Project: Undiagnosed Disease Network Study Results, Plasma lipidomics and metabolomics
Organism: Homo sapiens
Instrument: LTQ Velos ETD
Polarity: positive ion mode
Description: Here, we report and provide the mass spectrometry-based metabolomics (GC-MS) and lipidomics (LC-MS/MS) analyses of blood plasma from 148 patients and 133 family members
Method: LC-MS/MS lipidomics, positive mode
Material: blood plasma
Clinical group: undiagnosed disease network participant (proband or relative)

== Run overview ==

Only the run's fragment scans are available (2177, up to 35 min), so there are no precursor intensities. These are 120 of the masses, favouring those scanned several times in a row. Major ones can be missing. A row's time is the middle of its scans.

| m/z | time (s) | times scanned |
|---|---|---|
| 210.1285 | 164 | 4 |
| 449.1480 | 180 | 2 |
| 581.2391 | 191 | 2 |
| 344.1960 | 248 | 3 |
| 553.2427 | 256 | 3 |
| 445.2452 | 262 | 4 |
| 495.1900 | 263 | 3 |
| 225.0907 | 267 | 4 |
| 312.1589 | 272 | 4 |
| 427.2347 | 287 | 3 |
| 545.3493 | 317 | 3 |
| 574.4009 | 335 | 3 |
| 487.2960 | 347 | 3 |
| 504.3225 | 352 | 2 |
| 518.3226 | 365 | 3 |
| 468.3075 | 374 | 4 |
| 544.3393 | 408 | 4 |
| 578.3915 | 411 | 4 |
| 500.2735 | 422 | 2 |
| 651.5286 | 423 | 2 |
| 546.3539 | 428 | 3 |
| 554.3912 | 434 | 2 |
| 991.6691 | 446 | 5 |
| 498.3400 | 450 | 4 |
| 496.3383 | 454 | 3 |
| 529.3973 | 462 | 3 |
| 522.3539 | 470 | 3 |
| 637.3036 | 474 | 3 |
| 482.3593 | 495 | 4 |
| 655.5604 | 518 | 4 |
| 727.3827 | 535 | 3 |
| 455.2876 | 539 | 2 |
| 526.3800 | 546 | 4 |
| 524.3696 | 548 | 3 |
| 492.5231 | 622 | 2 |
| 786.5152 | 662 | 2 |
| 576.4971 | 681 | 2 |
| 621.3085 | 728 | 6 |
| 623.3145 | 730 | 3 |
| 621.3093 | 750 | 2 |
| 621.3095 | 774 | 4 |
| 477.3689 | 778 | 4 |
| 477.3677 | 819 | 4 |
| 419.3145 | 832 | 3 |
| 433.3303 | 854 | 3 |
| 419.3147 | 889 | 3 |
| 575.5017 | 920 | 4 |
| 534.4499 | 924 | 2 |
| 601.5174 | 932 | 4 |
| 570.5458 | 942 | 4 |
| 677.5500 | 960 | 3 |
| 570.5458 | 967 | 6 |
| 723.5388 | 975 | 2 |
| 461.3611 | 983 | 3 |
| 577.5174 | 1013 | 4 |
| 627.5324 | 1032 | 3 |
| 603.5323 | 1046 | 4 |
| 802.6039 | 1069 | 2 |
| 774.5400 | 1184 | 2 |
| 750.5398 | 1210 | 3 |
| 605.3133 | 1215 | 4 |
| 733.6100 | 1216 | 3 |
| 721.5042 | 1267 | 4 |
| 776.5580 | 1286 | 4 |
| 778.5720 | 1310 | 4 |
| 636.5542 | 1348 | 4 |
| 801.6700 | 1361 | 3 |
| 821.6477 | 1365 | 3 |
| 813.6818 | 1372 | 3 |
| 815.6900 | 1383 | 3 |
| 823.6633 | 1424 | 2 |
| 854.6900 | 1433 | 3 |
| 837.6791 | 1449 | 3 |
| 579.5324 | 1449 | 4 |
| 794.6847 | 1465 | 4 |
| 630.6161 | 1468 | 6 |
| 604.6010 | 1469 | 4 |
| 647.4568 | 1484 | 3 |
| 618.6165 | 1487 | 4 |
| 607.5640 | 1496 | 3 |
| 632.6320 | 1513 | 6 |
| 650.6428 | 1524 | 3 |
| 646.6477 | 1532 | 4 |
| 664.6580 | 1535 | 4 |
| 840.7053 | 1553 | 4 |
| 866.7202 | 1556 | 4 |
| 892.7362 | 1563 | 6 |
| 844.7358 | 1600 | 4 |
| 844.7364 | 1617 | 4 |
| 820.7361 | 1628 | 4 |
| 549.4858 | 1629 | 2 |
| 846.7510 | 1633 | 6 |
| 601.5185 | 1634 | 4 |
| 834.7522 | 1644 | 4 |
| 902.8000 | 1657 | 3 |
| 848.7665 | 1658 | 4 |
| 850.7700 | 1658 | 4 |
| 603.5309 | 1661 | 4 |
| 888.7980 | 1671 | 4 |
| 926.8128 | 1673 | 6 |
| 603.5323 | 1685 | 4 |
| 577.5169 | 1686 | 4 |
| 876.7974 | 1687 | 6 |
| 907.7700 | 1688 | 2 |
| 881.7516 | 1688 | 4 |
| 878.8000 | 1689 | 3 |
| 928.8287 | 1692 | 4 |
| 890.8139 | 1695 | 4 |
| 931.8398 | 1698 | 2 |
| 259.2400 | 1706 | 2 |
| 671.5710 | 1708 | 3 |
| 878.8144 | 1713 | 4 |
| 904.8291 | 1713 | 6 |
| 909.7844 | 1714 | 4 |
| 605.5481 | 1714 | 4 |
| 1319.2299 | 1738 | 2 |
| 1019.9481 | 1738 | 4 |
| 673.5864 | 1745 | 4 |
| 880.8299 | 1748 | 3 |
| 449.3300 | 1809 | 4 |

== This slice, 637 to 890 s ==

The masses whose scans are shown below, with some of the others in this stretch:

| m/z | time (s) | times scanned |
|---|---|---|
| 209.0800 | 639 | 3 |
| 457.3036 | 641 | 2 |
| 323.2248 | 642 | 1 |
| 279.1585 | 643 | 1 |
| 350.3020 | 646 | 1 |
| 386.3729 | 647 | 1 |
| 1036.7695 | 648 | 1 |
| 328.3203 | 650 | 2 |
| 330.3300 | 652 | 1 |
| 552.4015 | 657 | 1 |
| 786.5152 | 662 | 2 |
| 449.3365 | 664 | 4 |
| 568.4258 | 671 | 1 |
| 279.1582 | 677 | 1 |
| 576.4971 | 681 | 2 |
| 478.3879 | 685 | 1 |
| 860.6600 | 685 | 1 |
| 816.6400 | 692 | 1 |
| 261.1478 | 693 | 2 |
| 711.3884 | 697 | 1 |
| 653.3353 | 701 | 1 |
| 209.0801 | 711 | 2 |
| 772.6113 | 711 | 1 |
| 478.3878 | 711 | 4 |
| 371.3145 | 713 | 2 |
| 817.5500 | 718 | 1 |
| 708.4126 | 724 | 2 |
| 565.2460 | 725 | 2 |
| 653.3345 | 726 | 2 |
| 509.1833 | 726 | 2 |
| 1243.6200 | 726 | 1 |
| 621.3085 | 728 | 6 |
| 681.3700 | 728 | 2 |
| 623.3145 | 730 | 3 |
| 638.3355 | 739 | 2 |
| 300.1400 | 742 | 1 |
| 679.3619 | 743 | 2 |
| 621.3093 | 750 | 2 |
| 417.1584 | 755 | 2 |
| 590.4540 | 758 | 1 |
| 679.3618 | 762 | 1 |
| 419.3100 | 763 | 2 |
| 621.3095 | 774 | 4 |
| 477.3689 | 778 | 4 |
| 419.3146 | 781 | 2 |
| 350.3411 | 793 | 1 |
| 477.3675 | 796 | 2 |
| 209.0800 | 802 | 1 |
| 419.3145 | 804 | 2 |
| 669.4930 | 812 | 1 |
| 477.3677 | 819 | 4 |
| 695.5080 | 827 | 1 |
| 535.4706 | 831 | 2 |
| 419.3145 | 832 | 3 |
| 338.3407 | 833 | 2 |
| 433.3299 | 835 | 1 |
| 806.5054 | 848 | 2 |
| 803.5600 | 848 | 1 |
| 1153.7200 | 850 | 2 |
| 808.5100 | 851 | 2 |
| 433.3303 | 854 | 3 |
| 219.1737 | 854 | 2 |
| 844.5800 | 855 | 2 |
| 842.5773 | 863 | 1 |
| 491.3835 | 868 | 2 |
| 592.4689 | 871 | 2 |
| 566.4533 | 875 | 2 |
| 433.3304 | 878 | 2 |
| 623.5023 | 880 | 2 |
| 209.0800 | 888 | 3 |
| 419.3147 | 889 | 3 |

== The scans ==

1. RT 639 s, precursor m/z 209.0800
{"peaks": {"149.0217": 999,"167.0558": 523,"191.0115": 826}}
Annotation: Tentative composition C11H13O4+. Much of the strong signal is not assigned to this ion.

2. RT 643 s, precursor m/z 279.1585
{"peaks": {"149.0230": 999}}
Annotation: Tentatively Dibutyl phthalate, CCCCOC(=O)c1ccccc1C(=O)OCCCC or a related isomer (C16H22O4, [M+H]+). Estimated probability 0.51.
Assigned peaks: 149.0230 C8H5O3+

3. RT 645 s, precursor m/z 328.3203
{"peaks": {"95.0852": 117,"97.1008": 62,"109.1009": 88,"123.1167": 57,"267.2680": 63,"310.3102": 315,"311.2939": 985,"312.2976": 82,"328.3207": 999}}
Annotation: [M+H]+ of C20H41NO2; probably NAE 18:0, CCCCCCCCCCCCCCCCCC(=O)NCCO or a near isomer. Estimated probability 0.70.
Assigned peaks: 95.0852 C7H11+; 97.1008 C7H13+; 109.1009 C8H13+; 123.1167 C9H15+; 267.2680 C18H35O+; 310.3102 C20H40NO+; 311.2939 C20H39O2+; 328.3207 C20H42NO2+ (precursor)

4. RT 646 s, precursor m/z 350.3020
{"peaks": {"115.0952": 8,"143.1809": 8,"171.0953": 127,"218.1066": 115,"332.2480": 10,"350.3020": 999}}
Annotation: Elutes with scan 3, and the two masses fit one molecule, C20H41NO2, as [M+H]+ there and [M+Na]+ here. So this ion is probably C20H41NNaO2+.

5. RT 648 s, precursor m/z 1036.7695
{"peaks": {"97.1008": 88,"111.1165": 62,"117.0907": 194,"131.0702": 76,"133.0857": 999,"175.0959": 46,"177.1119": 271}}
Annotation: Ion C52H110NO18+, likely [M+NH4]+ of C52H106O18; structure open. Estimated probability 0.78.
Assigned peaks: 97.1008 C7H13+; 111.1165 C8H15+; 117.0907 C6H13O2+; 131.0702 C6H11O3+; 133.0857 C6H13O3+; 175.0959 C8H15O4+; 177.1119 C8H17O4+
Possible structures for C52H106O18 [M+NH4]+ (probability): CCCCCCCCCCCCCCCCCCOCCOCCOCCOCCOCCOCCOCCOCCOCCOCCOCCOCCOCCOCCOCCOCCOCCO, p=0.48; other, p=0.52

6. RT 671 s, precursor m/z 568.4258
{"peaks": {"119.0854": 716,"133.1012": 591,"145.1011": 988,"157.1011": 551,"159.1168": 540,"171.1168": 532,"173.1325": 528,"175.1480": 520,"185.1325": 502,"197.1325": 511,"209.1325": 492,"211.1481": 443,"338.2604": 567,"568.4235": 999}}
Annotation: By mass alone: 173.1325 C13H17+, 171.1168 C13H15+, 159.1168 C12H15+, 157.1011 C12H13+, 145.1011 C11H13+, 133.1012 C10H13+, 119.0854 C9H11+. Tentative formulas, best first: C36H59NO2P+, score 0.16. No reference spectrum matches.

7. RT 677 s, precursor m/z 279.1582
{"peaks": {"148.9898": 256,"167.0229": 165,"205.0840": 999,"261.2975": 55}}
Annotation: The ion is C16H23O4+. This scan alone may not settle the call.

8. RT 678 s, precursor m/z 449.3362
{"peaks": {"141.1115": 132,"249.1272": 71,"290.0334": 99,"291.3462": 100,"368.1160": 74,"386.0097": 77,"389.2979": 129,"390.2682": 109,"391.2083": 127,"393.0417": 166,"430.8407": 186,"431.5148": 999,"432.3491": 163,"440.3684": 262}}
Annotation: Tentative composition C26H45N2O4+. This scan alone may not settle the call. Much of the strong signal is not assigned to this ion.

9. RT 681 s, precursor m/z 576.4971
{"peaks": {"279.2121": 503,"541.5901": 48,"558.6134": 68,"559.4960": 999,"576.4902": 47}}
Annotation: Tentative composition C36H66NO4+. This scan alone may not settle the call. Estimated probability 0.86.
Assigned peaks: 559.4960 C36H65NO3+•

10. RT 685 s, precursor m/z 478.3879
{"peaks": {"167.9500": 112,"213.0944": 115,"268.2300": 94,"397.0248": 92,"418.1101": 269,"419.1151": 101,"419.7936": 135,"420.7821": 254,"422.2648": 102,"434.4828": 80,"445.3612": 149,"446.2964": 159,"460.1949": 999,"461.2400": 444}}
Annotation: Tentative composition C29H52NO4+. This scan alone may not settle the call. Much of the strong signal is not assigned to this ion.

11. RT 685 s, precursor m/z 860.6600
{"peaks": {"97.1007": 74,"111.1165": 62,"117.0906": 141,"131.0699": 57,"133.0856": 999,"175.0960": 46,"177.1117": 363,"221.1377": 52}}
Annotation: Tentatively CCCCCCCCCCCCCCCCCCOCCOCCOCCOCCOCCOCCOCCOCCOCCOCCOCCOCCOCCO or a related isomer (C44H90O14, [M+NH4]+). Estimated probability 0.54.
Assigned peaks: 97.1007 C7H13+; 111.1165 C8H15+; 117.0906 C6H13O2+; 131.0699 C6H11O3+; 133.0856 C6H13O3+; 175.0960 C8H15O4+; 177.1117 C8H17O4+; 221.1377 C10H21O5+

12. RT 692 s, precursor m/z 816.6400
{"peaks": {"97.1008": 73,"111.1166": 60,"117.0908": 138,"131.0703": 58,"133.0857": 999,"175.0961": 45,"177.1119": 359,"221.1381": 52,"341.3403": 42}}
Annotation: Ion C42H90NO13+, likely [M+NH4]+ of C42H86O13; structure open. Estimated probability 0.93.
Assigned peaks: 97.1008 C7H13+; 111.1166 C8H15+; 117.0908 C6H13O2+; 131.0703 C6H11O3+; 133.0857 C6H13O3+; 175.0961 C8H15O4+; 177.1119 C8H17O4+; 221.1381 C10H21O5+; 341.3403 C22H45O2+
Possible structures for C42H86O13 [M+NH4]+ (probability): CCCCCCCCCCCCCCCCCCOCCOCCOCCOCCOCCOCCOCCOCCOCCOCCOCCOCCO, p=0.49; other, p=0.51

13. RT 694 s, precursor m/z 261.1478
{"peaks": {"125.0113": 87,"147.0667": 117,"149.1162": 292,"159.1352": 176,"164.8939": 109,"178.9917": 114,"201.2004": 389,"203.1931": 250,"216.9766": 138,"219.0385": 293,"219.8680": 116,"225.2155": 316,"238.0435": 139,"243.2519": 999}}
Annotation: Tentative composition C16H21O3+. This ion alone may not settle the call. Much of the strong signal is not assigned to this ion.

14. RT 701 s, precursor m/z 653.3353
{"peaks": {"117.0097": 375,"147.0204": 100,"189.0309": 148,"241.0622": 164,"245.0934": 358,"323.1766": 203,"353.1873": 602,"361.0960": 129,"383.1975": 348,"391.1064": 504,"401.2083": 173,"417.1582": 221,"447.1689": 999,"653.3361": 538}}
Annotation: Tentative composition C34H55O8P2+. Estimated probability 0.57.
Assigned peaks: 147.0204 C5H8O3P+; 189.0309 C7H10O4P+; 241.0622 C11H14O4P+; 245.0934 C11H18O4P+; 323.1766 C18H28O3P+; 353.1873 C19H30O4P+; 361.0960 C15H23O6P2+; 383.1975 C20H32O5P+; 391.1064 C16H25O7P2+; 417.1582 C19H31O6P2+; 447.1689 C20H33O7P2+; 653.3361 C34H55O8P2+ (precursor)

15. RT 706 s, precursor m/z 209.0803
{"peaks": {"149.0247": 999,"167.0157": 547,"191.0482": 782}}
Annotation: Tentative composition C11H13O4+. This scan alone may not settle the call. Much of the strong signal is not assigned to this ion.

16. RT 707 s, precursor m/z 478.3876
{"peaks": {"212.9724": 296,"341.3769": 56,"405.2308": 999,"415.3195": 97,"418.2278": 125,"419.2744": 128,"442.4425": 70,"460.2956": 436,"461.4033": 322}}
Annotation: Tentative composition C29H52NO4+. This scan alone may not settle the call. Much of the strong signal is not assigned to this ion.

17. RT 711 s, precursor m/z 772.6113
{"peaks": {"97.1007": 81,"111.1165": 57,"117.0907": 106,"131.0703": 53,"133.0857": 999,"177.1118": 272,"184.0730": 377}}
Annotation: By mass alone: 133.0857 C6H13O3+, 131.0703 C6H11O3+, 117.0907 C6H13O2+, 111.1165 C8H15+, 97.1007 C7H13+. Commonly read as 133.0857 (polyethylene glycol unit), though other structures fit. Formula: undetermined. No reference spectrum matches.

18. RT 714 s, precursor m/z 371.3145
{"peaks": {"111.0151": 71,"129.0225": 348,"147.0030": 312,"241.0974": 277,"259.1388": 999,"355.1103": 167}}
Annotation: The ion is C22H43O4+. This scan alone may not settle the call. Much of the strong signal is not assigned to this ion.

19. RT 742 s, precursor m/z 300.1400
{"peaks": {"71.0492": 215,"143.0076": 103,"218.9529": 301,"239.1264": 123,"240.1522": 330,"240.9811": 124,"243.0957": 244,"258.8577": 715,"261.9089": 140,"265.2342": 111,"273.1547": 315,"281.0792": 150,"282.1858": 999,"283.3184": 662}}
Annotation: Tentative composition C10H18N7O4+. Much of the strong signal is not assigned to this ion.

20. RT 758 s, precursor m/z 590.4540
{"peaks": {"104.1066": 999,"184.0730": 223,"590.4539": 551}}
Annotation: Tentatively the lipid LPC O-24:2 (C32H64NO6P, [M+H]+). Estimated probability 0.67.
Assigned peaks: 104.1066 C5H14NO+; 184.0730 C5H15NO4P+; 590.4539 C32H65NO6P+ (precursor)

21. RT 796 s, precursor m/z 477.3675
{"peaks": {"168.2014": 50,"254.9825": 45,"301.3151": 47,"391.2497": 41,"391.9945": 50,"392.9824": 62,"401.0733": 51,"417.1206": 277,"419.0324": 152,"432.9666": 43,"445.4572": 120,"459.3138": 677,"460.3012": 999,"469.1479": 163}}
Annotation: Tentative composition C28H49N2O4+. This scan alone may not settle the call. Much of the strong signal is not assigned to this ion.

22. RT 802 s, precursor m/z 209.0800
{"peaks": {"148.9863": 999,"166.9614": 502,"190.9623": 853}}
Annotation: Tentative composition C11H13O4+. This scan alone may not settle the call. Much of the strong signal is not assigned to this ion.

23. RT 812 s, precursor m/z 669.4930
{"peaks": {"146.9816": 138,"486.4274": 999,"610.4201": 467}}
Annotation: Tentatively the lipid SM 30:1;O2 (C35H71N2O6P, [M+Na]+). Estimated probability 0.54.
Assigned peaks: 146.9816 C2H5NaO4P+; 486.4274 C30H57NNaO2+; 610.4201 C32H62NNaO6P+

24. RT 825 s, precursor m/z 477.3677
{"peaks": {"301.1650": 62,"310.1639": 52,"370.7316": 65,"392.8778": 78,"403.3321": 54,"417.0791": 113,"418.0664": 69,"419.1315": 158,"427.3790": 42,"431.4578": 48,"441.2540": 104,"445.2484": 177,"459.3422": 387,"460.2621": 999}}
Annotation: Tentative composition C28H49N2O4+. This scan alone may not settle the call. Much of the strong signal is not assigned to this ion.

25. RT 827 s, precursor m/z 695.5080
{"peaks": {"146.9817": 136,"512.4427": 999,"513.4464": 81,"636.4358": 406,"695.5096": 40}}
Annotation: Ion C37H73N2NaO6P+, likely [M+Na]+ of C37H73N2O6P; structure open. Estimated probability 0.96.
Assigned peaks: 146.9817 C2H5NaO4P+; 512.4427 C32H59NNaO2+; 636.4358 C34H64NNaO6P+; 695.5096 C37H73N2NaO6P+ (precursor)

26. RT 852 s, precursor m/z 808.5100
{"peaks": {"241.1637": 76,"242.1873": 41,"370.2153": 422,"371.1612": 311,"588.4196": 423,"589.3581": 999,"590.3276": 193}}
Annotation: Tentative composition C48H69N3NaO6+. The selected precursor is its M+2 isotope peak. Estimated probability 0.53.

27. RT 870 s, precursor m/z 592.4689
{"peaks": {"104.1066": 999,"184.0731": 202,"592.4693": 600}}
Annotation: [M+H]+ of LPC O-24:1, C32H66NO6P. Estimated probability 0.94.
Assigned peaks: 104.1066 C5H14NO+; 184.0731 C5H15NO4P+; 592.4693 C32H67NO6P+ (precursor)

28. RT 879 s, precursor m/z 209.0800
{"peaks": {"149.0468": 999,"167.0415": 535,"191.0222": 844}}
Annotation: Reads as siloxane background ion. Estimated probability 0.95.

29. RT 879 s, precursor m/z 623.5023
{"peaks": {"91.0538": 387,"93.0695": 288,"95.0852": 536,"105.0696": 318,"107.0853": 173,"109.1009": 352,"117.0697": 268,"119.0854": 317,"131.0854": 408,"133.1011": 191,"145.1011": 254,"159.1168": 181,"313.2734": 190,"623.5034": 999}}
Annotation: Ion C41H67O4+, likely [M+H-H2O]+ of C41H68O5; structure open. Estimated probability 0.96. Class: Glycerolipids.
Assigned peaks: 91.0538 C7H7+; 93.0695 C7H9+; 95.0852 C7H11+; 105.0696 C8H9+; 107.0853 C8H11+; 109.1009 C8H13+; 117.0697 C9H9+; 119.0854 C9H11+; 131.0854 C10H11+; 133.1011 C10H13+; 145.1011 C11H13+; 159.1168 C12H15+; 313.2734 C19H37O3+; 623.5034 C41H67O4+ (precursor)

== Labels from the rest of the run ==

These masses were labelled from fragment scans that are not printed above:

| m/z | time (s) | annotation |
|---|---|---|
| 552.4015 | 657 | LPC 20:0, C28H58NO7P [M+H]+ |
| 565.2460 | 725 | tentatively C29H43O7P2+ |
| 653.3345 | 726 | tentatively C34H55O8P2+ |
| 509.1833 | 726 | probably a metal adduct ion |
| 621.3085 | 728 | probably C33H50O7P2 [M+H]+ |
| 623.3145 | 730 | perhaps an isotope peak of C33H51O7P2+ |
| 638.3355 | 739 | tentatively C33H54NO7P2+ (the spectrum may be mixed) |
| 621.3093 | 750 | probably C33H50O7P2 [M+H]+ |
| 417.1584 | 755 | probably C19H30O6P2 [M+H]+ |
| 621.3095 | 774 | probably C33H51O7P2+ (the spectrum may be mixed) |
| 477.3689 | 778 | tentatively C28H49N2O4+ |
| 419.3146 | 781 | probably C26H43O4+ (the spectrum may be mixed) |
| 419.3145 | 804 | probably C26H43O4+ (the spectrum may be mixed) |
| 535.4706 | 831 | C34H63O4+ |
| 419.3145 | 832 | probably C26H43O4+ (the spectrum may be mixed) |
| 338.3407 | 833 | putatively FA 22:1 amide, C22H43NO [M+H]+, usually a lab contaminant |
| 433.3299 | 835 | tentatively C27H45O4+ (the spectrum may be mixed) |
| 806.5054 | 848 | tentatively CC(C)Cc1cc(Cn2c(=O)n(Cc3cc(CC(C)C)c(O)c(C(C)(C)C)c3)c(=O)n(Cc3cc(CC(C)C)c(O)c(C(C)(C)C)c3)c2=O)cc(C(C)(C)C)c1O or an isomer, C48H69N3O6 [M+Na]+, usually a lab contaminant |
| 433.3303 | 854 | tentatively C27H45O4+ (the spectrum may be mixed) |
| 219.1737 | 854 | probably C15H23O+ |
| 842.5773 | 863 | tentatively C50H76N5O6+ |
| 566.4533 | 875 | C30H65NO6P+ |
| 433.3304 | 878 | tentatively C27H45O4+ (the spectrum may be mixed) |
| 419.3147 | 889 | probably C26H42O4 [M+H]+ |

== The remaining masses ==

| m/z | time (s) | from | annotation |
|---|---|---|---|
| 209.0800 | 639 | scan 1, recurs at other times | tentatively C11H13O4+ (the spectrum may be mixed) (perhaps background, or a peak's tail) |
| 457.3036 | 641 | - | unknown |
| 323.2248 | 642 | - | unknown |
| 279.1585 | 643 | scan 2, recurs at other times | tentatively Dibutyl phthalate or an isomer, C16H22O4 [M+H]+, usually a lab contaminant (perhaps background, or a peak's tail) |
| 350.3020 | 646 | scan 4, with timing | probably [M+Na]+ of the molecule that gives 328.3203 (likely NAE 18:0 or an isomer) |
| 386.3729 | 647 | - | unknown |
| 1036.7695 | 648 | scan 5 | probably C52H106O18 [M+NH4]+ |
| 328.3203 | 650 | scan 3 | likely NAE 18:0 or an isomer, C20H41NO2 [M+H]+ |
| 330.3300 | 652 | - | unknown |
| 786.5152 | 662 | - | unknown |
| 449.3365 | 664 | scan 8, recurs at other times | tentatively C26H45N2O4+ (the spectrum may be mixed) (perhaps background, or a peak's tail) |
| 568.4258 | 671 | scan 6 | unknown |
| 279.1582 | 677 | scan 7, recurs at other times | probably C16H23O4+ (perhaps background, or a peak's tail) |
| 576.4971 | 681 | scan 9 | tentatively C36H66NO4+ |
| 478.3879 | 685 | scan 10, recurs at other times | tentatively C29H52NO4+ (the spectrum may be mixed) (perhaps background, or a peak's tail) |
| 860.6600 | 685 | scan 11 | tentatively CCCCCCCCCCCCCCCCCCOCCOCCOCCOCCOCCOCCOCCOCCOCCOCCOCCOCCOCCO or an isomer, C44H90O14 [M+NH4]+, usually a lab contaminant |
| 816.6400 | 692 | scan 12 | probably C42H86O13 [M+NH4]+ |
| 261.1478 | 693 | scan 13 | tentatively C16H21O3+ (the spectrum may be mixed) |
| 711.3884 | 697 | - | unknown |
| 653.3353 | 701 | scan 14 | tentatively C34H55O8P2+ |
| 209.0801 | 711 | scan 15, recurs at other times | tentatively C11H13O4+ (the spectrum may be mixed) (perhaps background, or a peak's tail) |
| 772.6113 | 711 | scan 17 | unknown |
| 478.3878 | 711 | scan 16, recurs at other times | tentatively C29H52NO4+ (the spectrum may be mixed) (perhaps background, or a peak's tail) |
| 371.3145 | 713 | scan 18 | probably C22H43O4+ (the spectrum may be mixed) |
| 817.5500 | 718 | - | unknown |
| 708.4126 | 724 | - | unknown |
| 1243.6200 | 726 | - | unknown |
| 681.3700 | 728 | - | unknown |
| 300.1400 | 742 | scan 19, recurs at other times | tentatively C10H18N7O4+ (the spectrum may be mixed) (perhaps background, or a peak's tail) |
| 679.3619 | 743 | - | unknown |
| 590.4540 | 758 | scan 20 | tentatively LPC O-24:2, C32H64NO6P [M+H]+ |
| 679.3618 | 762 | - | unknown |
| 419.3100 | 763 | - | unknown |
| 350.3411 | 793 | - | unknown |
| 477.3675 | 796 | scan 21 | tentatively C28H49N2O4+ (the spectrum may be mixed) |
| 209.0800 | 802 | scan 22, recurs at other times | tentatively C11H13O4+ (the spectrum may be mixed) (perhaps background, or a peak's tail) |
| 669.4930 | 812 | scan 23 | tentatively SM 30:1;O2, C35H71N2O6P [M+Na]+ |
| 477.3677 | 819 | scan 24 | tentatively C28H49N2O4+ (the spectrum may be mixed) |
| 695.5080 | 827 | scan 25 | probably C37H73N2O6P [M+Na]+ |
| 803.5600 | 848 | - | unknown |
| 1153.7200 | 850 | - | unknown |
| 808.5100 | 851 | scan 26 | perhaps an isotope peak of C48H69N3NaO6+ |
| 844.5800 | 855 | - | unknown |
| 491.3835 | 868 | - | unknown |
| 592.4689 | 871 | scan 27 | LPC O-24:1, C32H66NO6P [M+H]+ |
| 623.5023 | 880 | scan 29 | probably C41H68O5 [M+H-H2O]+ |
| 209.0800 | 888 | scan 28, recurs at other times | probably a siloxane background ion (perhaps background, or a peak's tail) |

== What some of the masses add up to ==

- At 650 s, 2 masses probably come from one molecule, likely NAE 18:0 or an isomer (C20H41NO2): 328.3203 [M+H]+ and 350.3020 [M+Na]+.